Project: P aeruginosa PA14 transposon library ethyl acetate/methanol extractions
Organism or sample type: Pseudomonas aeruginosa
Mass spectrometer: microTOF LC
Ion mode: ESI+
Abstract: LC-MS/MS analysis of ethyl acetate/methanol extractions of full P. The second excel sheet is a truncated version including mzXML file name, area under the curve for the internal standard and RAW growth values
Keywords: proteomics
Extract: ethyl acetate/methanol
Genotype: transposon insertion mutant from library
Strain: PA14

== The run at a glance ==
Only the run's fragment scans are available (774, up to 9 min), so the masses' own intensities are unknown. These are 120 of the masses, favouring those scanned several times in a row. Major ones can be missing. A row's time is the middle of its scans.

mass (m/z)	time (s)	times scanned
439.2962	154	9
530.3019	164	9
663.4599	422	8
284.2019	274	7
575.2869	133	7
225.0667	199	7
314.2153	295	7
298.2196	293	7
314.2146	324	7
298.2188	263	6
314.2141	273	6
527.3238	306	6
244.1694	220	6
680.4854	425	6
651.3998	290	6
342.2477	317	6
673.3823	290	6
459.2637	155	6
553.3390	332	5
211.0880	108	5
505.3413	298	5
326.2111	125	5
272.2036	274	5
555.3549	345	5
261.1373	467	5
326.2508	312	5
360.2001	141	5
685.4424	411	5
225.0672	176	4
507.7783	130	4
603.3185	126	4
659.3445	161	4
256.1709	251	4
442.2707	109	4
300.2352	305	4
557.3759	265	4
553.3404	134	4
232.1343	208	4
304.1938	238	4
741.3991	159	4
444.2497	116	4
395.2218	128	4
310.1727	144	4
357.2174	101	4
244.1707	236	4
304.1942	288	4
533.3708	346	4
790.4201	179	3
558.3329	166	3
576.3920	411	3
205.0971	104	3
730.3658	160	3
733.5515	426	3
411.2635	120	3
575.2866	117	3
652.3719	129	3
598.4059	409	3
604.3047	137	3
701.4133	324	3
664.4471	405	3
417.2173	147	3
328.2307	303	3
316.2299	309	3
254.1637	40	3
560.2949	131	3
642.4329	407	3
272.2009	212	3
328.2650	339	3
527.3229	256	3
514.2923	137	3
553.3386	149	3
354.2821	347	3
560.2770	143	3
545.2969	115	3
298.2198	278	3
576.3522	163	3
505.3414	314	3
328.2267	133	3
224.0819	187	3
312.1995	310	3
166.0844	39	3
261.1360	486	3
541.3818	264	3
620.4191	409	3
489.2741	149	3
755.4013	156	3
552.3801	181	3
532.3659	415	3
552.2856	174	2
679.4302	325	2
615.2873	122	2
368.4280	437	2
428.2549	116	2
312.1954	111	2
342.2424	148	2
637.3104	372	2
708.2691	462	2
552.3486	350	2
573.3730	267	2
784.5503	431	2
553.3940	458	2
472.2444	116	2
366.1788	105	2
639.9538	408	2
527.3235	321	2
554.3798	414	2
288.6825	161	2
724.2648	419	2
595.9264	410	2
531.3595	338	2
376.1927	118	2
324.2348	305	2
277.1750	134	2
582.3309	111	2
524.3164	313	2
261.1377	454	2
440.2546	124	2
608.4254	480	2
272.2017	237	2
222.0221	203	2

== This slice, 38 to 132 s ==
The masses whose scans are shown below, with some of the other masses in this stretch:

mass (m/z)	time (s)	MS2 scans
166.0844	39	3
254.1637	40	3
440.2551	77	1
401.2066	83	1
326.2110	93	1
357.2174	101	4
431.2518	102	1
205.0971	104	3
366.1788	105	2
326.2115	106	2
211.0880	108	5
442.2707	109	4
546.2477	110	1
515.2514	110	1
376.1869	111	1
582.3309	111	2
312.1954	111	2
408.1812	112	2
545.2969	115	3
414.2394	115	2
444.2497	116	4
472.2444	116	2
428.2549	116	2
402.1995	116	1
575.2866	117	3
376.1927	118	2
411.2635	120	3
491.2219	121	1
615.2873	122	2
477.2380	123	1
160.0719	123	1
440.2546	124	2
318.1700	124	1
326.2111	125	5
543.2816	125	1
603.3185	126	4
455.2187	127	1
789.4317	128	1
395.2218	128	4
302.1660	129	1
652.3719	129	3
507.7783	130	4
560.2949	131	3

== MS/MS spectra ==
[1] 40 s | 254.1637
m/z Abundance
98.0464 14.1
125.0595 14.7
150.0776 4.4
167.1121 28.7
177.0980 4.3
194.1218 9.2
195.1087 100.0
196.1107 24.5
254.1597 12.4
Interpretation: Tentative composition C11H20N5O2+. A better scan would help confirm this. Much of the strong signal is not assigned to this ion.

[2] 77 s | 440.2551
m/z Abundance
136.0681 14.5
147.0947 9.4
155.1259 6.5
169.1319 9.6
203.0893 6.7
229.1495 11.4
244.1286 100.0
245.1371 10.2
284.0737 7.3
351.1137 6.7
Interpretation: C20H34N5O6+; most likely C20H33N5O6 as [M+H]+. No structure assigned. A better scan would help confirm this.
Candidates for C20H33N5O6 [M+H]+, with the chance of each: CC(C)C(NC(=O)C1CCCN1)C(=O)N1CCCC1C(=O)NC(CCC(N)=O)C(=O)O (in silico) 0.19; none of these 0.81
Peak formulas, by exact mass: 244.1286 C10H18N3O4+ (C10H16N2O2 lost)

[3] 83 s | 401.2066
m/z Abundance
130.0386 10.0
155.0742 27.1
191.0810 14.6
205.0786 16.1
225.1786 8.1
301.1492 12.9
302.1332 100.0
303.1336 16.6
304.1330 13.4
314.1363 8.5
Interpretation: C17H29N4O7+; most likely C17H28N4O7 as [M+H]+. No structure assigned. Class: Polypeptides. A better scan would help confirm this.
Candidates for C17H28N4O7 [M+H]+, with the chance of each: CC(C)C(N)C(=O)N1CCCC1C(=O)NCC(=O)NC(CCC(=O)O)C(=O)O (in silico) 0.16; none of these 0.84
Peak formulas, by exact mass: 130.0386 C7H4N3+; 191.0810 C10H11N2O2+; 301.1492 C12H21N4O5+ (C5H8O2 lost); 302.1332 C12H20N3O6+ (C5H9NO lost); 314.1363 C13H20N3O6+ (C4H9NO lost)

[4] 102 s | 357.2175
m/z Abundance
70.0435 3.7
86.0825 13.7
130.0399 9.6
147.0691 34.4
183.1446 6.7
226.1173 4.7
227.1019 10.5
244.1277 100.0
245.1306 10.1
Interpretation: C16H29N4O5+; most likely C16H28N4O5 as [M+H]+. No structure assigned. A better scan would help confirm this.
Candidates for C16H28N4O5 [M+H]+, with the chance of each: Ile-Pro-Gln, CCC(C)C(N)C(=O)N1CCCC1C(=O)NC(CCC(N)=O)C(=O)O 0.10; Leu-Pro-Gln, CC(C)CC(N)C(=O)N1CCCC1C(=O)NC(CCC(N)=O)C(=O)O 0.07; none of these 0.83
Peak formulas, by exact mass: 130.0399 C7H4N3+; 226.1173 C10H16N3O3+ (C6H13NO2 lost); 227.1019 C10H15N2O4+ (C6H14N2O lost); 244.1277 C10H18N3O4+ (C6H11NO lost)

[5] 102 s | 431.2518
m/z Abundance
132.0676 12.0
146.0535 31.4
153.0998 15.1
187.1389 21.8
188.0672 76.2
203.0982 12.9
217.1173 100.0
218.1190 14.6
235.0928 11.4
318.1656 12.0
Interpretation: C19H35N4O7+; most likely C19H34N4O7 as [M+H]+. No structure assigned. Class: Polypeptides. A better scan would help confirm this.
Peak formulas, by exact mass: 188.0672 C6H10N3O4+; 217.1173 C9H17N2O4+; 235.0928 C8H15N2O6+ (C11H20N2O lost); 318.1656 C13H24N3O6+ (C6H11NO lost)

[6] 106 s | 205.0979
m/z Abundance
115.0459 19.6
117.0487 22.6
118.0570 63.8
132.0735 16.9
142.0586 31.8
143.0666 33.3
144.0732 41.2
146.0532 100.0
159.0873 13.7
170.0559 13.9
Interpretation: Tentative composition C11H13N2O2+. Much of the strong signal is not assigned to this ion.

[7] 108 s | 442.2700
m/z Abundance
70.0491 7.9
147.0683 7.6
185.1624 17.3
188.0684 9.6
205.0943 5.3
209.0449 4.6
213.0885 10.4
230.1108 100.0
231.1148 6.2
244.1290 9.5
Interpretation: C20H36N5O6+; most likely C20H35N5O6 as [M+H]+. No structure assigned. A better scan would help confirm this.
Candidates for C20H35N5O6 [M+H]+, with the chance of each: CCC(C)C(N)C(=O)NC(C(=O)N1CCCC1C(=O)NC(CC(N)=O)C(=O)O)C(C)C (in silico) 0.08; CC(C)CC(N)C(=O)NC(C(=O)N1CCCC1C(=O)NC(CC(N)=O)C(=O)O)C(C)C (in silico) 0.04; none of these 0.88
Peak formulas, by exact mass: 205.0943 C6H13N4O4+; 244.1290 C10H18N3O4+ (C10H18N2O2 lost)

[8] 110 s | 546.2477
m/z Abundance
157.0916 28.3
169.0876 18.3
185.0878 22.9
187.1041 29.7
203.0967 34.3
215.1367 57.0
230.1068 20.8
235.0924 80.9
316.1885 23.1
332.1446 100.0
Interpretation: C22H36N5O11+; most likely C22H35N5O11 as [M+H]+. No structure assigned. A better scan would help confirm this.
Candidates for C22H35N5O11 [M+H]+, with the chance of each: CC(C)C(NC(=O)C(N)CC(=O)O)C(=O)N1CCCC1C(=O)NC(CO)C(=O)NC(CCC(=O)O)C(=O)O (in silico) 0.08; CC(C)C(N)C(=O)NC(CC(=O)O)C(=O)N1CCCC1C(=O)NC(CO)C(=O)NC(CCC(=O)O)C(=O)O (in silico) 0.03; none of these 0.89
Peak formulas, by exact mass: 169.0876 C9H13O3+; 235.0924 C8H15N2O6+

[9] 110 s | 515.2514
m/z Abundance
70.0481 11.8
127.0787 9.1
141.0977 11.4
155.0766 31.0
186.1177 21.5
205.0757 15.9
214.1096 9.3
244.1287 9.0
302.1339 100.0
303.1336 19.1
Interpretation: C21H35N6O9+; most likely C21H34N6O9 as [M+H]+. No structure assigned. Class: Carboxylic acids and derivatives. A better scan would help confirm this.
Candidates for C21H34N6O9 [M+H]+, with the chance of each: CC(C)C(NC(=O)C(N)CC(N)=O)C(=O)N1CCCC1C(=O)NCC(=O)NC(CCC(=O)O)C(=O)O (in silico) 0.17; none of these 0.83
Peak formulas, by exact mass: 205.0757 C14H9N2+; 244.1287 C10H18N3O4+; 303.1336 C16H19N2O4+

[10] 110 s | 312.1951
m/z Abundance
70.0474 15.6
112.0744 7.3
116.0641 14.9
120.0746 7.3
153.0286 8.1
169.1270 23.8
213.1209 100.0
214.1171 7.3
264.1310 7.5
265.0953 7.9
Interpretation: [M+H]+ of C15H25N3O4; a weak lead is Val-pro-pro, CC(C)C(N)C(=O)N1CCCC1C(=O)N1CCCC1C(=O)O or something close to it. A better scan would help confirm this.
Peak formulas, by exact mass: 112.0744 C6H10NO+; 153.0286 C6H5N2O3+ (C9H21NO lost); 213.1209 C10H17N2O3+ (C5H9NO lost); 214.1171 C9H16N3O3+ (C6H10O lost)

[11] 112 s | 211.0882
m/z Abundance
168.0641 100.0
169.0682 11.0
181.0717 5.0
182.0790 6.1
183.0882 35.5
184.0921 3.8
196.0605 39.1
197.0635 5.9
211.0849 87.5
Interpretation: Tentative composition C13H11N2O+. A better scan would help confirm this. Much of the strong signal is not assigned to this ion.

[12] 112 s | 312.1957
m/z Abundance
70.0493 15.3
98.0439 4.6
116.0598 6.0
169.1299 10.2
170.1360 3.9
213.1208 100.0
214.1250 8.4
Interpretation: [M+H]+ of C15H25N3O4; a weak lead is Val-pro-pro, CC(C)C(N)C(=O)N1CCCC1C(=O)N1CCCC1C(=O)O or something close to it. A better scan would help confirm this.
Candidates for C15H25N3O4 [M+H]+, with the chance of each: Val-pro-pro, CC(C)C(N)C(=O)N1CCCC1C(=O)N1CCCC1C(=O)O 0.37; none of these 0.63
Peak formulas, by exact mass: 213.1208 C10H17N2O3+ (C5H9NO lost)

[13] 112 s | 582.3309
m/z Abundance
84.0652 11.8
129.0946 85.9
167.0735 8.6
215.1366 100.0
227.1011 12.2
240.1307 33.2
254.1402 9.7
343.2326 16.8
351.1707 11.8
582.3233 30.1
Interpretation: C26H44N7O8+; most likely C26H43N7O8 as [M+H]+. No structure assigned. A better scan would help confirm this.
Peak formulas, by exact mass: 240.1307 C6H18N5O5+; 582.3233 C26H44N7O8+ (precursor)

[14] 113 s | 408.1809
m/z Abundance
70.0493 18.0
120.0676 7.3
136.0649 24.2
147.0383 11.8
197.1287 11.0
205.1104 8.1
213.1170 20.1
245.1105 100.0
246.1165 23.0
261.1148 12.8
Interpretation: [M+H]+ of C19H25N3O7; a weak lead is Tyr-Pro-Glu, NC(Cc1ccc(O)cc1)C(=O)N1CCCC1C(=O)NC(CCC(=O)O)C(=O)O or something close to it. A better scan would help confirm this.
Peak formulas, by exact mass: 147.0383 C4H7N2O4+; 197.1287 C10H17N2O2+; 245.1105 C10H17N2O5+ (C9H9NO2 lost)

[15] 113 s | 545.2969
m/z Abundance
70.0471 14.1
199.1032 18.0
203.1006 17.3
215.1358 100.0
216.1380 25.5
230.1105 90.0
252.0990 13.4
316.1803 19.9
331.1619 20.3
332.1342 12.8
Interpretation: C23H41N6O9+; most likely C23H40N6O9 as [M+H]+. No structure assigned. Class: Carboxylic acids and derivatives. A better scan would help confirm this.
Candidates for C23H40N6O9 [M+H]+, with the chance of each: CC(C)C(NC(=O)C1CCCN1C(=O)C(NC(=O)C(CCC(N)=O)NC(=O)C(N)C(C)O)C(C)O)C(=O)O (in silico) 0.19; none of these 0.81
Peak formulas, by exact mass: 199.1032 C4H15N4O5+; 316.1803 C9H26N5O7+; 331.1619 C13H23N4O6+; 332.1342 C14H22NO8+

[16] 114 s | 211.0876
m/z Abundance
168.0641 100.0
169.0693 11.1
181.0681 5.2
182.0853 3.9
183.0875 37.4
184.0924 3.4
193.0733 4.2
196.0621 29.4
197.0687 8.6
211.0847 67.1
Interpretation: Composition C13H11N2O+; not identified further. A better scan would help confirm this. Much of the strong signal is not assigned to this ion.

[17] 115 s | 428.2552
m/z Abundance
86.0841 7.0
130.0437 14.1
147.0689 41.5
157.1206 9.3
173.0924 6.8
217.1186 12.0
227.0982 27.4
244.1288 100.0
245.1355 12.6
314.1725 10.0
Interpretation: C19H34N5O6+; most likely C19H33N5O6 as [M+H]+. No structure assigned. A better scan would help confirm this.
Candidates for C19H33N5O6 [M+H]+, with the chance of each: CCC(C)C(NC(=O)C(C)N)C(=O)N1CCCC1C(=O)NC(CCC(N)=O)C(=O)O (in silico) 0.09; CC(C)CC(NC(=O)C(C)N)C(=O)N1CCCC1C(=O)NC(CCC(N)=O)C(=O)O (in silico) 0.06; none of these 0.85
Peak formulas, by exact mass: 173.0924 C7H13N2O3+; 217.1186 C9H17N2O4+; 227.0982 C5H15N4O6+; 244.1288 C10H18N3O4+ (C9H16N2O2 lost); 245.1355 C12H21O5+ (C7H13N5O lost); 314.1725 C14H24N3O5+ (C5H10N2O lost)

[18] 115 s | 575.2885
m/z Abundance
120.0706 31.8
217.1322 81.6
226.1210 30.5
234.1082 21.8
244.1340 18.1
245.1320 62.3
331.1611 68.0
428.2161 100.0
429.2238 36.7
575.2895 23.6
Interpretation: [M+H]+ of C27H38N6O8; a weak lead is NC(=O)CCC(NC(=O)C1CCCN1C(=O)C1CCCN1C(=O)C(N)Cc1ccccc1)C(=O)NC(CO)C(=O)O or something close to it. Class: Polypeptides. A better scan would help confirm this.
Peak formulas, by exact mass: 234.1082 C8H16N3O5+; 244.1340 C15H18NO2+; 245.1320 C19H17+; 429.2238 C21H29N6O4+ (C6H10O4 lost)

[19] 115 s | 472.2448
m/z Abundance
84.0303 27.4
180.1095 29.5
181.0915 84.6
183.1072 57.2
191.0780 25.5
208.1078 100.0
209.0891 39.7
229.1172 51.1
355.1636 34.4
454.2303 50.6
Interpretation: C20H34N5O8+; most likely C20H33N5O8 as [M+H]+. No structure assigned. A better scan would help confirm this.
Peak formulas, by exact mass: 181.0915 C4H13N4O4+; 183.1072 C4H15N4O4+; 191.0780 C5H11N4O4+; 208.1078 C10H14N3O2+; 209.0891 C5H13N4O5+; 229.1172 C10H17N2O4+; 454.2303 C20H32N5O7+ (H2O lost)

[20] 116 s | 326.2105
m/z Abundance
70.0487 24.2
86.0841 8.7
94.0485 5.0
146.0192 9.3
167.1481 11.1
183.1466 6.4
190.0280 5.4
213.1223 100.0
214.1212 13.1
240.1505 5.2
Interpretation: C16H28N3O4+; most likely C16H27N3O4 as [M+H]+. No structure assigned. A better scan would help confirm this.
Candidates for C16H27N3O4 [M+H]+, with the chance of each: Ile-Pro-Pro, CCC(C)C(N)C(=O)N1CCCC1C(=O)N1CCCC1C(=O)O 0.23; Leu-Pro-Pro, CC(C)CC(N)C(=O)N1CCCC1C(=O)N1CCCC1C(=O)O 0.23; none of these 0.54
Peak formulas, by exact mass: 94.0485 C2H8NO3+; 146.0192 C3H4N3O4+ (C13H24 lost); 213.1223 C10H17N2O3+ (C6H11NO lost); 214.1212 C14H16NO+; 240.1505 C15H18N3+

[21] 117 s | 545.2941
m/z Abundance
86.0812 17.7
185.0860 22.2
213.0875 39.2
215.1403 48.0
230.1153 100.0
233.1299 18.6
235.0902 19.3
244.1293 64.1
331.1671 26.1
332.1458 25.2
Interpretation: C23H41N6O9+; most likely C23H40N6O9 as [M+H]+. No structure assigned. A better scan would help confirm this.
Candidates for C23H40N6O9 [M+H]+, with the chance of each: CC(C)C(NC(=O)C1CCCN1C(=O)C(NC(=O)C(CCC(N)=O)NC(=O)C(N)C(C)O)C(C)O)C(=O)O (in silico) 0.19; none of these 0.81
Peak formulas, by exact mass: 215.1403 C10H19N2O3+; 235.0902 C8H15N2O6+; 244.1293 C10H18N3O4+; 331.1671 C11H27N2O9+; 332.1458 C13H22N3O7+

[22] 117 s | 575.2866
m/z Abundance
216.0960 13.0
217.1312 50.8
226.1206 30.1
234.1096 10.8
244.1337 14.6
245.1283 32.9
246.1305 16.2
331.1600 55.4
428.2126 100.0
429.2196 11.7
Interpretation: [M+H]+ of C27H38N6O8; a weak lead is NC(=O)CCC(NC(=O)C1CCCN1C(=O)C1CCCN1C(=O)C(N)Cc1ccccc1)C(=O)NC(CO)C(=O)O or something close to it. A better scan would help confirm this.
Peak formulas, by exact mass: 244.1337 C15H18NO2+; 245.1283 C14H17N2O2+

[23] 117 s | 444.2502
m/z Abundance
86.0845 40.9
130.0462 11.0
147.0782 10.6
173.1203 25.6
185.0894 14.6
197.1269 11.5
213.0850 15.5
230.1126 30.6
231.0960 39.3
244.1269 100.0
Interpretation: C19H34N5O7+; most likely C19H33N5O7 as [M+H]+. No structure assigned. A better scan would help confirm this.
Candidates for C19H33N5O7 [M+H]+, with the chance of each: CC(C)C(NC(=O)C(N)C(C)O)C(=O)N1CCCC1C(=O)NC(CCC(N)=O)C(=O)O (in silico) 0.06; CCC(C)C(NC(=O)C(N)CO)C(=O)N1CCCC1C(=O)NC(CCC(N)=O)C(=O)O (in silico) 0.04; none of these 0.90
Peak formulas, by exact mass: 147.0782 C5H11N2O3+; 230.1126 C9H16N3O4+

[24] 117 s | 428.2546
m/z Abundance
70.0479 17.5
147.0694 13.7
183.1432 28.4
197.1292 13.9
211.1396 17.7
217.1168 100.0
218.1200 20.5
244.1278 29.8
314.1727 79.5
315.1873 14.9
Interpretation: C19H34N5O6+; most likely C19H33N5O6 as [M+H]+. No structure assigned. Class: Polypeptides. A better scan would help confirm this.
Candidates for C19H33N5O6 [M+H]+, with the chance of each: CCC(C)C(NC(=O)C(C)N)C(=O)N1CCCC1C(=O)NC(CCC(N)=O)C(=O)O (in silico) 0.11; CC(C)CC(NC(=O)C(C)N)C(=O)N1CCCC1C(=O)NC(CCC(N)=O)C(=O)O (in silico) 0.07; none of these 0.82
Peak formulas, by exact mass: 197.1292 C10H17N2O2+; 211.1396 C6H19N4O4+; 314.1727 C14H24N3O5+ (C5H10N2O lost)

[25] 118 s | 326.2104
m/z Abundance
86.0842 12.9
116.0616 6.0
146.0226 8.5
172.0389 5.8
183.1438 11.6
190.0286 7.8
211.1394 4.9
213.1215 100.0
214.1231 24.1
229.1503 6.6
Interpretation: C16H28N3O4+; most likely C16H27N3O4 as [M+H]+. No structure assigned. A better scan would help confirm this.
Candidates for C16H27N3O4 [M+H]+, with the chance of each: Ile-Pro-Pro, CCC(C)C(N)C(=O)N1CCCC1C(=O)N1CCCC1C(=O)O 0.24; Leu-Pro-Pro, CC(C)CC(N)C(=O)N1CCCC1C(=O)N1CCCC1C(=O)O 0.23; none of these 0.53
Peak formulas, by exact mass: 172.0389 C10H6NO2+; 213.1215 C10H17N2O3+ (C6H11NO lost)

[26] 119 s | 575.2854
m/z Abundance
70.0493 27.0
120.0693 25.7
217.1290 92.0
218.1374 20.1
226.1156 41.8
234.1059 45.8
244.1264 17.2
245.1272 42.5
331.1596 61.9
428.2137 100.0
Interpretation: [M+H]+ of C27H38N6O8; a weak lead is NC(=O)CCC(NC(=O)C1CCCN1C(=O)C1CCCN1C(=O)C(N)Cc1ccccc1)C(=O)NC(CO)C(=O)O or something close to it. A better scan would help confirm this.
Peak formulas, by exact mass: 217.1290 C8H17N4O3+; 226.1156 C5H16N5O5+; 234.1059 C8H16N3O5+

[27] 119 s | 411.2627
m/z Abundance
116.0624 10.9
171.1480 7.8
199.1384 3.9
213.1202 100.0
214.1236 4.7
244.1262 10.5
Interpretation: [M+H]+ of C20H34N4O5; a weak lead is CC(C)C(N)C(=O)NC(C(=O)N1CCCC1C(=O)N1CCCC1C(=O)O)C(C)C or something close to it. Class: Polypeptides. A better scan would help confirm this.
Peak formulas, by exact mass: 171.1480 C9H19N2O+; 213.1202 C5H17N4O5+ (C15H18 lost); 244.1262 C10H18N3O4+ (C10H17NO lost)

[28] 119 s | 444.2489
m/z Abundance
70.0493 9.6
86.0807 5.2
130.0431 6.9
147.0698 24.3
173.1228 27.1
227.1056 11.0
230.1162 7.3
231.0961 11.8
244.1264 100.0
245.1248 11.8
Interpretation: C19H34N5O7+; most likely C19H33N5O7 as [M+H]+. No structure assigned. A better scan would help confirm this.
Candidates for C19H33N5O7 [M+H]+, with the chance of each: CC(C)C(NC(=O)C(N)C(C)O)C(=O)N1CCCC1C(=O)NC(CCC(N)=O)C(=O)O (in silico) 0.07; CCC(C)C(NC(=O)C(N)CO)C(=O)N1CCCC1C(=O)NC(CCC(N)=O)C(=O)O (in silico) 0.05; none of these 0.88
Peak formulas, by exact mass: 227.1056 C15H15O2+; 245.1248 C9H17N4O4+ (C10H17NO3 lost)

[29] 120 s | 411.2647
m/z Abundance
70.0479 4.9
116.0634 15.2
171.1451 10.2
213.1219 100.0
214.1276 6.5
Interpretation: Likely CC(C)C(N)C(=O)NC(C(=O)N1CCCC1C(=O)N1CCCC1C(=O)O)C(C)C or a close isomer (C20H34N4O5, [M+H]+). Class: Polypeptides.
Peak formulas, by exact mass: 213.1219 C10H17N2O3+ (C10H18N2O2 lost)

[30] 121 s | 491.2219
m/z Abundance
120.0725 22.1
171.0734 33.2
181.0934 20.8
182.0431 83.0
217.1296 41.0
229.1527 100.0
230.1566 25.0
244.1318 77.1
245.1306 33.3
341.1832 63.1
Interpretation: C20H35N4O8S+; most likely C20H34N4O8S as [M+H]+. No structure assigned. Class: Polypeptides. A better scan would help confirm this.
Peak formulas, by exact mass: 181.0934 C4H13N4O4+; 217.1296 C8H17N4O3+; 229.1527 C11H21N2O3+

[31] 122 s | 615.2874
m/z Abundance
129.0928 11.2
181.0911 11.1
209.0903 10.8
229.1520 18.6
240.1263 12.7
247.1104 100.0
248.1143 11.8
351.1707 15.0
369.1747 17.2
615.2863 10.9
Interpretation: C26H43N6O9S+; most likely C26H42N6O9S as [M+H]+. No structure assigned. Class: Polypeptides. A better scan would help confirm this.
Candidates for C26H42N6O9S [M+H]+, with the chance of each: CSCCC(NC(=O)C1CCCN1C(=O)C(CCC(=O)O)NC(=O)C(CCCCN)NC(=O)C1CCC(=O)N1)C(=O)O (in silico) 0.19; none of these 0.81
Peak formulas, by exact mass: 129.0928 C7H13O2+; 229.1520 C11H21N2O3+; 615.2863 C26H43N6O9S+ (precursor)

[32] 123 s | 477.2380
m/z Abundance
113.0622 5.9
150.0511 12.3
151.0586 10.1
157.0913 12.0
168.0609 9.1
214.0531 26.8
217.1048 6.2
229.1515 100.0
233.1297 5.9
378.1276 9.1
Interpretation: C20H37N4O7S+; most likely C20H36N4O7S as [M+H]+. No structure assigned. A better scan would help confirm this.
Candidates for C20H36N4O7S [M+H]+, with the chance of each: CCC(C)C(NC(=O)C1CCCN1C(=O)C(CCS(C)=O)NC(=O)C(N)C(C)O)C(=O)O (in silico) 0.07; CC(C)CC(NC(=O)C1CCCN1C(=O)C(CCS(C)=O)NC(=O)C(N)C(C)O)C(=O)O (in silico) 0.03; none of these 0.90
Peak formulas, by exact mass: 150.0511 C3H8N3O4+; 214.0531 C9H12NO3S+

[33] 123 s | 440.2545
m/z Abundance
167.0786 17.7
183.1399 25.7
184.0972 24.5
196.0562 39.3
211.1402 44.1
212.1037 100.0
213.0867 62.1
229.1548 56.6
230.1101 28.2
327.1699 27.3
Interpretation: C20H34N5O6+; most likely C20H33N5O6 as [M+H]+. No structure assigned. A better scan would help confirm this.
Candidates for C20H33N5O6 [M+H]+, with the chance of each: CCC(C)C(N)C(=O)N1CCCC1C(=O)NC(CC(N)=O)C(=O)N1CCCC1C(=O)O (in silico) 0.05; CC(C)CC(N)C(=O)N1CCCC1C(=O)NC(CC(N)=O)C(=O)N1CCCC1C(=O)O (in silico) 0.05; none of these 0.90
Peak formulas, by exact mass: 183.1399 C11H19O2+; 184.0972 C9H14NO3+; 196.0562 C4H10N3O6+; 211.1402 C6H19N4O4+; 212.1037 C9H14N3O3+; 213.0867 C9H13N2O4+; 229.1548 C11H21N2O3+

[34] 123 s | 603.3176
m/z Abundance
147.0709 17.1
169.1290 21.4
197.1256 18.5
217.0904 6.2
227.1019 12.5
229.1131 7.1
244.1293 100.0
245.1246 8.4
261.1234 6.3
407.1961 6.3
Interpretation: Tentative composition C29H43N6O8+. A better scan would help confirm this.
Candidates for C29H42N6O8 [M+H]+, with the chance of each: CC(C)C(N)C(=O)N1CCCC1C(=O)NC(Cc1ccc(O)cc1)C(=O)N1CCCC1C(=O)NC(CCC(N)=O)C(=O)O 0.24; CC(C)C(NC(=O)C1CCCN1)C(=O)NC(Cc1ccc(O)cc1)C(=O)NC(CCC(N)=O)C(=O)N1CCCC1C(=O)O (in silico) 0.03; none of these 0.73
Peak formulas, by exact mass: 197.1256 C5H17N4O4+; 229.1131 C5H17N4O6+; 244.1293 C10H18N3O4+; 245.1246 C9H17N4O4+; 261.1234 C14H17N2O3+

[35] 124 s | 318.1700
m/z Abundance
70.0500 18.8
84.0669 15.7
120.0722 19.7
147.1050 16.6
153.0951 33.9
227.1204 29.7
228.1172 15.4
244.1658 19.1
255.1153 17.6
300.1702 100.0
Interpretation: Tentative composition C18H24NO4+. A better scan would help confirm this. Much of the strong signal is not assigned to this ion.

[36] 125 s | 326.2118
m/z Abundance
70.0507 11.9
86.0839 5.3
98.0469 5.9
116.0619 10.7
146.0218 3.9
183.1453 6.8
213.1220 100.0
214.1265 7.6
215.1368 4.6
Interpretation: Tentative composition C16H28N3O4+. A better scan would help confirm this.
Candidates for C16H27N3O4 [M+H]+, with the chance of each: Ile-Pro-Pro, CCC(C)C(N)C(=O)N1CCCC1C(=O)N1CCCC1C(=O)O 0.19; Leu-Pro-Pro, CC(C)CC(N)C(=O)N1CCCC1C(=O)N1CCCC1C(=O)O 0.18; Pro-Ile-Pro, CCC(C)C(NC(=O)C1CCCN1)C(=O)N1CCCC1C(=O)O 0.05; none of these 0.58
Peak formulas, by exact mass: 213.1220 C10H17N2O3+ (C6H11NO lost); 215.1368 C10H19N2O3+ (C6H9NO lost)

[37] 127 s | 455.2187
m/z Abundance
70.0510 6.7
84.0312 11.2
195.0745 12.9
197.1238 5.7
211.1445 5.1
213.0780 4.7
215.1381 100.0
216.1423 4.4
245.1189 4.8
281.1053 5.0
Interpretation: C20H31N4O8+; most likely C20H30N4O8 as [M+H]+. No structure assigned. A better scan would help confirm this.
Candidates for C20H30N4O8 [M+H]+, with the chance of each: CC(C)C(NC(=O)C1CCCN1C(=O)C(CCC(=O)O)NC(=O)C1CCC(=O)N1)C(=O)O (in silico) 0.13; none of these 0.87
Peak formulas, by exact mass: 197.1238 C5H17N4O4+; 211.1445 C11H19N2O2+; 215.1381 C10H19N2O3+; 245.1189 C15H17O3+

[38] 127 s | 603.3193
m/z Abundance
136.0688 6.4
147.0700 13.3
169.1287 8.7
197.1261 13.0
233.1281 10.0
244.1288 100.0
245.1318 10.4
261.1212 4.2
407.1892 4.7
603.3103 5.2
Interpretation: Likely CC(C)C(N)C(=O)N1CCCC1C(=O)NC(Cc1ccc(O)cc1)C(=O)N1CCCC1C(=O)NC(CCC(N)=O)C(=O)O or a close isomer (C29H42N6O8, [M+H]+). Class: Polypeptides. A better scan would help confirm this.
Peak formulas, by exact mass: 233.1281 C13H17N2O2+; 244.1288 C10H18N3O4+; 603.3103 C29H43N6O8+ (precursor)

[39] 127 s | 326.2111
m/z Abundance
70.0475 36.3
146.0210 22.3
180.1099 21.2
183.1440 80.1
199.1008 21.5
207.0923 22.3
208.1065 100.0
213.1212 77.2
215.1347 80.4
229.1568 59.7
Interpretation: Tentative composition C16H28N3O4+. A better scan would help confirm this.
Candidates for C16H27N3O4 [M+H]+, with the chance of each: Ile-Pro-Pro, CCC(C)C(N)C(=O)N1CCCC1C(=O)N1CCCC1C(=O)O 0.22; Leu-Pro-Pro, CC(C)CC(N)C(=O)N1CCCC1C(=O)N1CCCC1C(=O)O 0.18; Pro-Ile-Pro, CCC(C)C(NC(=O)C1CCCN1)C(=O)N1CCCC1C(=O)O 0.05; Pro-Leu-Pro, CC(C)CC(NC(=O)C1CCCN1)C(=O)N1CCCC1C(=O)O 0.04; none of these 0.51
Peak formulas, by exact mass: 146.0210 C3H4N3O4+ (C13H24 lost); 208.1065 C10H14N3O2+ (C6H14O2 lost); 213.1212 C10H17N2O3+ (C6H11NO lost)

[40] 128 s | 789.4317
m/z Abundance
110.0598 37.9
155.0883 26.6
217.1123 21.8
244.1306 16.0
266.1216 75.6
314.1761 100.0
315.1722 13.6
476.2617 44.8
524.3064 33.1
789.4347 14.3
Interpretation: C36H57N10O10+; most likely C36H56N10O10 as [M+H]+. No structure assigned. A better scan would help confirm this.
Peak formulas, by exact mass: 110.0598 C6H8NO+

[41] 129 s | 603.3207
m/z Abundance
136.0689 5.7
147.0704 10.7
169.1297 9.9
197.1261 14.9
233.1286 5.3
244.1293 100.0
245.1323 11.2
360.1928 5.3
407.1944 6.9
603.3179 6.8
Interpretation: Likely CC(C)C(N)C(=O)N1CCCC1C(=O)NC(Cc1ccc(O)cc1)C(=O)N1CCCC1C(=O)NC(CCC(N)=O)C(=O)O or a close isomer (C29H42N6O8, [M+H]+). Class: Polypeptides.
Peak formulas, by exact mass: 233.1286 C13H17N2O2+; 244.1293 C10H18N3O4+; 603.3179 C29H43N6O8+ (precursor)

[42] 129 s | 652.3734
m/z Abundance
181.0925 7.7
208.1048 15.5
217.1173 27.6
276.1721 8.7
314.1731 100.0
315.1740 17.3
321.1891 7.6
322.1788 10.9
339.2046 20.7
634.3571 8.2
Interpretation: C30H50N7O9+; most likely C30H49N7O9 as [M+H]+. No structure assigned.
Candidates for C30H49N7O9 [M+H]+, with the chance of each: CC(C)CC(NC(=O)C1CCCN1C(=O)C(N)CCC(N)=O)C(=O)N1CCCC1C(=O)N1CCCC1C(=O)NC(C(=O)O)C(C)O (in silico) 0.13; none of these 0.87
Peak formulas, by exact mass: 181.0925 C4H13N4O4+; 208.1048 C5H14N5O4+; 634.3571 C30H48N7O8+ (H2O lost)

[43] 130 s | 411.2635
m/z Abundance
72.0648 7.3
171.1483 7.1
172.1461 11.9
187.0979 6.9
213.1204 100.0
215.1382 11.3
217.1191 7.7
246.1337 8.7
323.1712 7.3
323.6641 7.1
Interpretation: [M+H]+ of C20H34N4O5; a weak lead is CC(C)C(N)C(=O)NC(C(=O)N1CCCC1C(=O)N1CCCC1C(=O)O)C(C)C or something close to it. A better scan would help confirm this.
Peak formulas, by exact mass: 171.1483 C9H19N2O+; 213.1204 C5H17N4O5+ (C15H18 lost); 215.1382 C10H19N2O3+ (C10H16N2O2 lost); 217.1191 C9H17N2O4+ (C11H18N2O lost); 246.1337 C11H20NO5+ (C9H15N3 lost); 323.1712 C15H23N4O4+ (C5H12O lost)

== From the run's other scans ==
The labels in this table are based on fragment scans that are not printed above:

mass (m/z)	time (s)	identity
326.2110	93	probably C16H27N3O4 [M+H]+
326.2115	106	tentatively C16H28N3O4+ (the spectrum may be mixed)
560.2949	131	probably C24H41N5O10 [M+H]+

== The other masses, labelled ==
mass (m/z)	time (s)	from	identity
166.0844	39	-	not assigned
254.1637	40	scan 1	tentatively C11H20N5O2+ (the spectrum may be mixed)
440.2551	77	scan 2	probably C20H33N5O6 [M+H]+
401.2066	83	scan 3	probably C17H28N4O7 [M+H]+
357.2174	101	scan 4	probably C16H28N4O5 [M+H]+
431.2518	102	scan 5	probably C19H34N4O7 [M+H]+
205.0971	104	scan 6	tentatively C11H13N2O2+ (the spectrum may be mixed)
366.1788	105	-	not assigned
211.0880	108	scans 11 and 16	tentatively C13H11N2O+ (the spectrum may be mixed)
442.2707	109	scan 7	probably C20H35N5O6 [M+H]+
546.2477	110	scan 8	probably C22H35N5O11 [M+H]+
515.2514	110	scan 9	probably C21H34N6O9 [M+H]+
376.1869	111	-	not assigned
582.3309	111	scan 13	probably C26H43N7O8 [M+H]+
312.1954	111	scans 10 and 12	tentatively Val-pro-pro or an isomer, C15H25N3O4 [M+H]+
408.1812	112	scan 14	tentatively Tyr-Pro-Glu or an isomer, C19H25N3O7 [M+H]+
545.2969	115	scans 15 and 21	probably C23H40N6O9 [M+H]+
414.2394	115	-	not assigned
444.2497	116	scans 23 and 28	probably C19H33N5O7 [M+H]+
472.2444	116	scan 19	probably C20H33N5O8 [M+H]+
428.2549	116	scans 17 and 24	probably C19H33N5O6 [M+H]+
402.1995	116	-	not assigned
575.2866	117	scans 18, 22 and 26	tentatively NC(=O)CCC(NC(=O)C1CCCN1C(=O)C1CCCN1C(=O)C(N)Cc1ccccc1)C(=O)NC(CO)C(=O)O or an isomer, C27H38N6O8 [M+H]+
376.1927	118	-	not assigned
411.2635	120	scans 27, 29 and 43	likely CC(C)C(N)C(=O)NC(C(=O)N1CCCC1C(=O)N1CCCC1C(=O)O)C(C)C or an isomer, C20H34N4O5 [M+H]+
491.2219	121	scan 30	probably C20H34N4O8S [M+H]+
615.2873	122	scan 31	probably C26H42N6O9S [M+H]+
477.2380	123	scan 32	probably C20H36N4O7S [M+H]+
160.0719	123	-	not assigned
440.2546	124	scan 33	probably C20H33N5O6 [M+H]+
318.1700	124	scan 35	tentatively C18H24NO4+ (the spectrum may be mixed)
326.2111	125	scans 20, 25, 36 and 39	probably C16H27N3O4 [M+H]+
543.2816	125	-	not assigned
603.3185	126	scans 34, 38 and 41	likely CC(C)C(N)C(=O)N1CCCC1C(=O)NC(Cc1ccc(O)cc1)C(=O)N1CCCC1C(=O)NC(CCC(N)=O)C(=O)O or an isomer, C29H42N6O8 [M+H]+
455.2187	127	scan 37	probably C20H30N4O8 [M+H]+
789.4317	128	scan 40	probably C36H56N10O10 [M+H]+
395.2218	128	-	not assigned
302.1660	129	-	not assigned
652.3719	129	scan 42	probably C30H49N7O9 [M+H]+
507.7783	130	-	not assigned